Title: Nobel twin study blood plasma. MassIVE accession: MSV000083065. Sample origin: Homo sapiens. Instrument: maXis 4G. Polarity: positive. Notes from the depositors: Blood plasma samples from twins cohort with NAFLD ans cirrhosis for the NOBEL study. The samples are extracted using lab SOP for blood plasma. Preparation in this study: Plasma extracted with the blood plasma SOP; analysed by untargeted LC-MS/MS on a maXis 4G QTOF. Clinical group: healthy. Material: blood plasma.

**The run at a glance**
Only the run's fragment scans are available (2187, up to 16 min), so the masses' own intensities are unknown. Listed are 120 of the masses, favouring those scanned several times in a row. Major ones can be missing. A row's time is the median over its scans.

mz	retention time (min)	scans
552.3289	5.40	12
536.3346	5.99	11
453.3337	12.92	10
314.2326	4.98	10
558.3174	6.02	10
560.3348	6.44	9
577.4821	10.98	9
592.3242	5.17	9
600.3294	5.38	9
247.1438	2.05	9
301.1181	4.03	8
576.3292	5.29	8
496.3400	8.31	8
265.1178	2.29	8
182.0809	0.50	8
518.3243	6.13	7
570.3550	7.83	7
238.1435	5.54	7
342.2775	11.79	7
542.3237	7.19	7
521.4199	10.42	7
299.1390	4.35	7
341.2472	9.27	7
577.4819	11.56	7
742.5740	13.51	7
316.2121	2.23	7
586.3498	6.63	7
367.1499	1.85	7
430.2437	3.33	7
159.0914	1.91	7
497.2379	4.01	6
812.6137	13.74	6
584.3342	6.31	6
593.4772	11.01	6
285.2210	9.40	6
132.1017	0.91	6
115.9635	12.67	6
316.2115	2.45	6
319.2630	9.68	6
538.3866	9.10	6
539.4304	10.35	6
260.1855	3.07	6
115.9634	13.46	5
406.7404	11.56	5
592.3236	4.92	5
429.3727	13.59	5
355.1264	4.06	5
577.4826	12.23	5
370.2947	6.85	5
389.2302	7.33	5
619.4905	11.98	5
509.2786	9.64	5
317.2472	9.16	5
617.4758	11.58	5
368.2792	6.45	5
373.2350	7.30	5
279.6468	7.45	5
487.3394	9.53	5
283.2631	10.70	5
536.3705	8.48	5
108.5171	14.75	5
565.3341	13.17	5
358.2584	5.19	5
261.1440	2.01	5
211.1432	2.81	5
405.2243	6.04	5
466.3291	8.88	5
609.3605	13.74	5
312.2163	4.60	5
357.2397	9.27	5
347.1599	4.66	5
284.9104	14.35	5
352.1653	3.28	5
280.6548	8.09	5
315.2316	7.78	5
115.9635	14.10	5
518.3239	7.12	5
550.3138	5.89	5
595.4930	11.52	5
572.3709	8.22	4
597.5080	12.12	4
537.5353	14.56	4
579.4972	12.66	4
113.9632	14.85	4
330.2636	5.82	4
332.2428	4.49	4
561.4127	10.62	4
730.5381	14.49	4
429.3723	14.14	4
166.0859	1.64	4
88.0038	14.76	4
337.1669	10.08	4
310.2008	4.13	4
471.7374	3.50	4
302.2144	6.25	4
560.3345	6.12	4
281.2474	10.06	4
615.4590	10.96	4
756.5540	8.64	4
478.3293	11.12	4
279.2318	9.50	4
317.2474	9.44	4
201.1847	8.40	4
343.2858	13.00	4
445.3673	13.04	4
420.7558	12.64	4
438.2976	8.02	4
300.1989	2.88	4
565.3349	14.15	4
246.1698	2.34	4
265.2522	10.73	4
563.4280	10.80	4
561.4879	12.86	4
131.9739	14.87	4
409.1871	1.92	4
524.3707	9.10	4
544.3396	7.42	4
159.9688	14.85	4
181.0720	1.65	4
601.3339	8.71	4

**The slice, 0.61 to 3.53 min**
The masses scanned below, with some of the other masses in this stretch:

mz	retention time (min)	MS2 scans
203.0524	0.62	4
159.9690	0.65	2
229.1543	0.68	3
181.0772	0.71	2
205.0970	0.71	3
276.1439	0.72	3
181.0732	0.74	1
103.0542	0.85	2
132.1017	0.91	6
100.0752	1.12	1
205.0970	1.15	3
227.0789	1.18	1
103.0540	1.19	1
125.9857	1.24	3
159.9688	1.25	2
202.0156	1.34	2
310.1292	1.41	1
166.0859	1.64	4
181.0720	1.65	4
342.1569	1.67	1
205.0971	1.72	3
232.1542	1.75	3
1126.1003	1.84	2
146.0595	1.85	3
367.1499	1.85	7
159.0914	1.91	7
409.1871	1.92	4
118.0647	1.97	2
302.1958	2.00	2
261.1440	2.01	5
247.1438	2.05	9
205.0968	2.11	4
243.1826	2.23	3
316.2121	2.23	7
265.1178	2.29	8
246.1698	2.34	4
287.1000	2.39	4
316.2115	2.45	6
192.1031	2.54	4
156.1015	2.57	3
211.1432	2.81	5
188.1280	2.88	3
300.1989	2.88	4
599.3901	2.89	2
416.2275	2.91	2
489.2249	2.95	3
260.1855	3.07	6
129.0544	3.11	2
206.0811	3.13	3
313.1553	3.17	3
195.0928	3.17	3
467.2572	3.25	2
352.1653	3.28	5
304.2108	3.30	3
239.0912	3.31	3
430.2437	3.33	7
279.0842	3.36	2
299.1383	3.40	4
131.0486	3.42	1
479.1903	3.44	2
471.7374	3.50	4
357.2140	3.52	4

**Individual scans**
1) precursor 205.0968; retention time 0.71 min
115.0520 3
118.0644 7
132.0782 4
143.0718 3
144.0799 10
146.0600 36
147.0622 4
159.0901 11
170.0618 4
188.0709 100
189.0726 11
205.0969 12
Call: Composition C11H13N2O2+; not identified further. A better scan would help confirm this.

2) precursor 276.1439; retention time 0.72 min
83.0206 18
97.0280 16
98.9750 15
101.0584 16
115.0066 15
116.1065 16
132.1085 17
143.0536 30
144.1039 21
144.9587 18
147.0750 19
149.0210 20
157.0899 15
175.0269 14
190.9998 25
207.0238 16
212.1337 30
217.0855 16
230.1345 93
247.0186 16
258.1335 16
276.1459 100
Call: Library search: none. No formula scored well. Losses from the precursor: H2O to 258.1335. By mass alone: 116.1065 C6H14NO+, 97.0280 C5H5O2+.

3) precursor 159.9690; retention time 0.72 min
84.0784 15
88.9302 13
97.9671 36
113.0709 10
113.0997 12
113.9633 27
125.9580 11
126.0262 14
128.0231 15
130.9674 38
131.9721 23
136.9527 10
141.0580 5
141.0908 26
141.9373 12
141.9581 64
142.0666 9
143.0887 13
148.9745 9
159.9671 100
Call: Reads as inorganic or metal-containing ion. A better scan would help confirm this.

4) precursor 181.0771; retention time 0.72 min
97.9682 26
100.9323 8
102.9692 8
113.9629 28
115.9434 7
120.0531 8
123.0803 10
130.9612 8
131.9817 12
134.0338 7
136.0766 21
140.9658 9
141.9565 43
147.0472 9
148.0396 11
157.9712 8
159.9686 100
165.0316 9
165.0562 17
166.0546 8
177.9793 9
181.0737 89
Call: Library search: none. No formula scored well.

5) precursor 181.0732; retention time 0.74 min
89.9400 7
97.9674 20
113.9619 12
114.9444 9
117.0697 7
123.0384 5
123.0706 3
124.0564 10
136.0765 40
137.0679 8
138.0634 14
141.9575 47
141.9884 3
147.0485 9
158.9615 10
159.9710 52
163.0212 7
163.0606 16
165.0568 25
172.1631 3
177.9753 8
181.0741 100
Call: Reads as inorganic or metal-containing ion. A better scan would help confirm this.

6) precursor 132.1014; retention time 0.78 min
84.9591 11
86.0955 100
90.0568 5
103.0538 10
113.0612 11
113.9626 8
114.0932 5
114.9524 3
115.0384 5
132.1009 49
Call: Tentatively Leucine, CC(C)CC(N)C(=O)O or a related isomer (C6H13NO2, [M+H]+). Class: Carboxylic acids and derivatives.
Peaks:
- 86.0955 = C5H12N+ (loss of CH2O2)
- 132.1009 = precursor

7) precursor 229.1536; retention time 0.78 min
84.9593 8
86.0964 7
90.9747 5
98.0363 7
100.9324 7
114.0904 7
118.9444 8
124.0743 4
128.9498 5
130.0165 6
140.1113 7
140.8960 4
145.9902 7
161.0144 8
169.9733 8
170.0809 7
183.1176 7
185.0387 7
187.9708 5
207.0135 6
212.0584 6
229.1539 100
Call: Best ion formula, uncertain: C11H21N2O3+. A better scan would help confirm this.

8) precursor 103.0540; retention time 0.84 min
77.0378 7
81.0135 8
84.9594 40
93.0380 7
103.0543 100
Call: Composition C8H7+; not identified further. May be an in-source fragment.

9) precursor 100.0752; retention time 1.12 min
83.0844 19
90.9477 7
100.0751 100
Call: Composition C5H10NO+; not identified further. A better scan would help confirm this.

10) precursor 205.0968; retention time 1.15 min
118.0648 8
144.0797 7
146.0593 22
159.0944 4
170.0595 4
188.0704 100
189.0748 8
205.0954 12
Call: Neutral formula C11H12N2O2 ([M+H]+); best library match Tryptophan, SMILES NC(Cc1c[nH]c2ccccc12)C(=O)O. The spectrum does not separate it from O=C(O)CNCc1c[nH]c2ccccc12.
Peaks:
- 118.0648 = C8H8N+ (loss of C3H5NO2)
- 144.0797 = C10H10N+ (loss of CH3NO2)
- 146.0593 = C9H8NO+ (loss of C2H5NO)
- 170.0595 = C11H8NO+ (loss of H2O + NH3)
- 188.0704 = C11H10NO2+ (loss of NH3)
- 205.0954 = precursor

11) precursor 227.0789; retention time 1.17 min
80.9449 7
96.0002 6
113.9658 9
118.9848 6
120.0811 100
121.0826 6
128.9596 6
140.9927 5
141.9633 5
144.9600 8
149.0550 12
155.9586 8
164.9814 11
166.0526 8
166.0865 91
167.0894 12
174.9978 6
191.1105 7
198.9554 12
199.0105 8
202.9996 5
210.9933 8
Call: Appears at about the same time as scan 10, and together they fit one molecule, C11H12N2O2, as [M+H]+ there and [M+Na]+ here. That would make the ion C11H12N2NaO2+.
Peaks:
- 118.9848 = C3N2NaO2+
- 120.0811 = C8H10N+

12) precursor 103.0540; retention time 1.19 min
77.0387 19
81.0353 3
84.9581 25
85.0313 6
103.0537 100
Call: Composition C8H7+; not identified further. May be an in-source fragment.

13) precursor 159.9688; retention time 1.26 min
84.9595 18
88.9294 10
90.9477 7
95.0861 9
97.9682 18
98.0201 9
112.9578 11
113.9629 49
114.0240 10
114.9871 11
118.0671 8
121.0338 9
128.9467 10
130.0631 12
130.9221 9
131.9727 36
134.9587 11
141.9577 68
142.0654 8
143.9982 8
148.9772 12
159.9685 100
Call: Reads as inorganic or metal-containing ion.

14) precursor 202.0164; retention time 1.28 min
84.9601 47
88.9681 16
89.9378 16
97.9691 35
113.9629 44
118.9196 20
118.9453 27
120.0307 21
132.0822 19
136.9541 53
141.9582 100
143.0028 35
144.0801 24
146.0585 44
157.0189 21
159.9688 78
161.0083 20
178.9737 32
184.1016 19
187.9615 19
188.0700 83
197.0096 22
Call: Best ion formula, uncertain: C7H8NO4S+. A better scan would help confirm this. Much of the strong signal is not assigned to this ion.

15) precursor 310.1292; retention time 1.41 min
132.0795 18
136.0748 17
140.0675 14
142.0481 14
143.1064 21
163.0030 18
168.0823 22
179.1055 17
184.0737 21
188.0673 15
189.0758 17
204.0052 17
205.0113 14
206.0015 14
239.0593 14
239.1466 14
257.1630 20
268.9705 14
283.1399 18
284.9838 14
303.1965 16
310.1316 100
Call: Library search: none. No formula scored well. By mass alone: 143.1064 C8H15O2+, 136.0748 C8H10NO+. Commonly read as 136.0748 (tyrosine immonium), though other structures fit.

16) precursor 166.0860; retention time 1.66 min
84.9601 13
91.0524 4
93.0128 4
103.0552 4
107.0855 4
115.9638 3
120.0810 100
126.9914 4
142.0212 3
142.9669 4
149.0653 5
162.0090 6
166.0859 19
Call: Phenylalanine, NC(Cc1ccccc1)C(=O)O; C9H11NO2, [M+H]+. No standard was run. Class: Carboxylic acids and derivatives. A better scan would help confirm this.
Peaks:
- 120.0810 = C8H10N+ phenylalanine immonium
- 166.0859 = precursor
Candidates for C9H11NO2 [M+H]+, with the chance of each:
- 0.92 Phenylalanine, NC(Cc1ccccc1)C(=O)O
- 0.08 none of these

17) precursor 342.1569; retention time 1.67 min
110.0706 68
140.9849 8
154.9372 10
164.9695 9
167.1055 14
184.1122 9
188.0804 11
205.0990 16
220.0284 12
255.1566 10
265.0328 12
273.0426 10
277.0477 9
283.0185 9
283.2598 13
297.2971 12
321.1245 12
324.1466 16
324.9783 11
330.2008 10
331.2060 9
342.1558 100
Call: Best ion formula, uncertain: C17H20N5O3+. A better scan would help confirm this.

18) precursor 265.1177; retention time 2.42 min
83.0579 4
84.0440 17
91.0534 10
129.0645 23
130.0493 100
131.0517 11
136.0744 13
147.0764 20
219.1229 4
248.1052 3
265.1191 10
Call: [M+H]+ of Phenylacetylglutamine (C13H16N2O4); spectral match. C(CC(N=C(O)Cc1ccccc1)C(=O)O)C(=N)O. Class: Organic acids and derivatives > Carboxylic acids and derivatives.
Peaks:
- 84.0440 = C4H6NO+
- 91.0534 = C7H7+ benzyl/tropylium
- 129.0645 = C5H9N2O2+
- 130.0493 = C5H8NO3+
- 136.0744 = C8H10NO+
- 147.0764 = C5H11N2O3+
- 265.1191 = precursor

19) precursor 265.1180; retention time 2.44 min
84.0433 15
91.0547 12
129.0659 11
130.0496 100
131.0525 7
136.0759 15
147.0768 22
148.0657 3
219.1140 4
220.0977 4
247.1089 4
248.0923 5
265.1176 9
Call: C13H16N2O4, seen as [M+H]+. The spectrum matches Phenylacetylglutamine, N=C(O)CCC(N=C(O)Cc1ccccc1)C(=O)O (MSI level 2).
Peaks:
- 84.0433 = C4H6NO+
- 91.0547 = C7H7+ benzyl/tropylium
- 129.0659 = C5H9N2O2+
- 130.0496 = C5H8NO3+
- 136.0759 = C8H10NO+
- 265.1176 = precursor

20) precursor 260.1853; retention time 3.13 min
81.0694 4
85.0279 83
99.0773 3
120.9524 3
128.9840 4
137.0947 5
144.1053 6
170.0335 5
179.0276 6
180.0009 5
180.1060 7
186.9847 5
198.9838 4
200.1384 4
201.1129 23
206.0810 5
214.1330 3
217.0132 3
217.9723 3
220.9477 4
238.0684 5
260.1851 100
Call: Composition C13H26NO4+; not identified further.
Peaks:
- 81.0694 = C6H9+
- 85.0279 = C4H5O2+
- 137.0947 = C9H13O+
- 260.1851 = precursor

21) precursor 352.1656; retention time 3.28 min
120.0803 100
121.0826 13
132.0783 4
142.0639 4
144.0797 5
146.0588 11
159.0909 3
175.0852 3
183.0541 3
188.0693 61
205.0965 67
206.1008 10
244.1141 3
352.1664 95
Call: Tentative: H-phe-trp-oh (C20H21N3O3, [M+H]+), NC(Cc1ccccc1)C(=O)NC(Cc1c[nH]c2ccccc12)C(=O)O, or a close isomer. Compound class: Organic acids and derivatives / Carboxylic acids and derivatives.
Peaks:
- 120.0803 = C8H10N+
- 146.0588 = C9H8NO+
- 159.0909 = C10H11N2+
- 175.0852 = C10H11N2O+
- 188.0693 = C11H10NO2+
- 205.0965 = C11H13N2O2+
- 352.1664 = precursor

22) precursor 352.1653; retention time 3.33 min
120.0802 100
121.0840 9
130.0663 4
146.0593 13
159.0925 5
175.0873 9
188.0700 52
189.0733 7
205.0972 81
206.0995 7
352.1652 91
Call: [M+H]+, C20H21N3O3, NC(Cc1ccccc1)C(=O)NC(Cc1c[nH]c2ccccc12)C(=O)O, H-phe-trp-oh [level 2]. Belongs to Organic acids and derivatives > Carboxylic acids and derivatives.
Peaks:
- 120.0802 = C8H10N+ phenylalanine immonium
- 146.0593 = C9H8NO+
- 188.0700 = C11H10NO2+
- 205.0972 = C11H13N2O2+
- 352.1652 = precursor

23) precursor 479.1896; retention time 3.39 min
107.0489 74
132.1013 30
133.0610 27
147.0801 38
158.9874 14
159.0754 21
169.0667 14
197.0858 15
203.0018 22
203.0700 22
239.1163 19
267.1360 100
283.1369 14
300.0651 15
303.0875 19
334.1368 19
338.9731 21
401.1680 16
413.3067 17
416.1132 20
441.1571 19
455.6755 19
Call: Best ion formula, uncertain: C24H31O10+. A better scan would help confirm this.

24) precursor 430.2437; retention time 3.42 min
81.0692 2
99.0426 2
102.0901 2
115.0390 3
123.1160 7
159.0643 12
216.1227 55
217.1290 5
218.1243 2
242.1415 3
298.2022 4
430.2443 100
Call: Likely formula C21H35NO8 ([M+H]+, ion C21H36NO8+). Class: Carboxylic acids and derivatives.
Peaks:
- 115.0390 = C5H7O3+
- 123.1160 = C9H15+
- 159.0643 = C7H11O4+
- 216.1227 = C10H18NO4+
- 430.2443 = precursor
Candidates for C21H35NO8 [M+H]+, with the chance of each:
- 0.54 COC(=O)CCC(=O)OCCN1C(C)(C)CC(OC(=O)CCC(=O)OC)CC1(C)C
- 0.46 none of these

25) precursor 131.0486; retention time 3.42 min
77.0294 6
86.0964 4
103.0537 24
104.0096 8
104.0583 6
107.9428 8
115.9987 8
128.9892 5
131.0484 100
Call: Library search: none. No formula scored well. Losses from the precursor: CO to 103.0537. By mass alone: 103.0537 C8H7+.

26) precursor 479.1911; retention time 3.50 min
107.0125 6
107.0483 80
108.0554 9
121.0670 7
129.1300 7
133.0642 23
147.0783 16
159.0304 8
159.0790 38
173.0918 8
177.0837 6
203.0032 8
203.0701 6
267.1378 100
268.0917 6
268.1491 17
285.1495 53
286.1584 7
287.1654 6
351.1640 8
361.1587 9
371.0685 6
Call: Composition C24H31O10+; not identified further.
Peaks:
- 107.0483 = C7H7O+
- 133.0642 = C9H9O+
- 159.0790 = C11H11O+
- 203.0701 = C12H11O3+
- 267.1378 = C18H19O2+
Candidates for C24H30O10 [M+H]+, with the chance of each:
- 0.15 Enterodiol glucuronide, O=C(O)C1OC(Oc2cccc(CC(CO)C(CO)Cc3cccc(O)c3)c2)C(O)C(O)C1O
- 0.85 none of these

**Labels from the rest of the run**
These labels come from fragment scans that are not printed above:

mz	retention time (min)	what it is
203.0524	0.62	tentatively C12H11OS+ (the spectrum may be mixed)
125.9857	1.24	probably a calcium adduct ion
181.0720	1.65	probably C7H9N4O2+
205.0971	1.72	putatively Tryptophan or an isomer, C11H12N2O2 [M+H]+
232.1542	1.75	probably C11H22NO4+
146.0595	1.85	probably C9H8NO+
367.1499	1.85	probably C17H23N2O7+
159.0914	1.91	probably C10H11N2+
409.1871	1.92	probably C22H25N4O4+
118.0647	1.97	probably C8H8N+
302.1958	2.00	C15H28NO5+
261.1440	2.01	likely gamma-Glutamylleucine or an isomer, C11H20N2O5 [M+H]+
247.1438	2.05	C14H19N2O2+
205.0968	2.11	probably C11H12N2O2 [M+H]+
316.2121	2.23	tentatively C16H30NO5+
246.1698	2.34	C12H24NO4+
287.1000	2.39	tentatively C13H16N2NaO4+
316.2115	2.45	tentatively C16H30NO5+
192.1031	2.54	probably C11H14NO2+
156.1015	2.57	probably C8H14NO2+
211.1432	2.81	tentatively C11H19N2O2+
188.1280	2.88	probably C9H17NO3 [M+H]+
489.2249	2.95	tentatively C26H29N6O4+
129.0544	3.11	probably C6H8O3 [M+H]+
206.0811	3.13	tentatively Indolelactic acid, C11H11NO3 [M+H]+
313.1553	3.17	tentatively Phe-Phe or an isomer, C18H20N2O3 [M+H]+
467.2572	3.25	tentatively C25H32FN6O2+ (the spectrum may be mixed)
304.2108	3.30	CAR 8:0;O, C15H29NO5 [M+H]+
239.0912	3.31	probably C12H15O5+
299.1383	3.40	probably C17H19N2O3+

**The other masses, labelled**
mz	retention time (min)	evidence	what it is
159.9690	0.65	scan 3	probably an inorganic or metal-containing ion
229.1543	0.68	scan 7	tentatively C11H21N2O3+
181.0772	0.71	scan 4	no label
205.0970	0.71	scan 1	probably C11H13N2O2+
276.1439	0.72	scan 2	no label
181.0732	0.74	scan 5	probably an inorganic or metal-containing ion
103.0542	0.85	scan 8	probably C8H7+
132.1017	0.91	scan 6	tentatively Leucine or an isomer, C6H13NO2 [M+H]+
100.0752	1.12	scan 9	probably C5H10NO+
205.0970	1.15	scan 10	putatively Tryptophan or an isomer, C11H12N2O2 [M+H]+
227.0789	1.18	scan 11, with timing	probably [M+Na]+ of the molecule that gives 205.0970 (putatively Tryptophan or an isomer)
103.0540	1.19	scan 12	probably C8H7+
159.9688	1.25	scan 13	probably an inorganic or metal-containing ion
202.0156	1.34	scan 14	tentatively C7H8NO4S+ (the spectrum may be mixed)
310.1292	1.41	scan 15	no label
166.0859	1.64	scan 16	likely Phenylalanine, C9H11NO2 [M+H]+
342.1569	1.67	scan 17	tentatively C17H20N5O3+
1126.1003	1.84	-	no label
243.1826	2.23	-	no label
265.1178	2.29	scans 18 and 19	putatively Phenylacetylglutamine, C13H16N2O4 [M+H]+
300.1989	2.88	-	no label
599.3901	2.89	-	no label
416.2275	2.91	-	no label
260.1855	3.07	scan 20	C13H26NO4+
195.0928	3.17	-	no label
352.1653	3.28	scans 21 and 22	putatively H-phe-trp-oh, C20H21N3O3 [M+H]+
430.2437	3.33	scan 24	probably C21H35NO8 [M+H]+
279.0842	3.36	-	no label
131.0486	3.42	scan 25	no label
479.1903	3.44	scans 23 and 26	tentatively C24H31O10+
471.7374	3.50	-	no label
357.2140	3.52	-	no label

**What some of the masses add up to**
- At 1.15 min, 2 masses probably come from one molecule, putatively Tryptophan or an isomer (C11H12N2O2): 205.0970 [M+H]+ and 227.0789 [M+Na]+.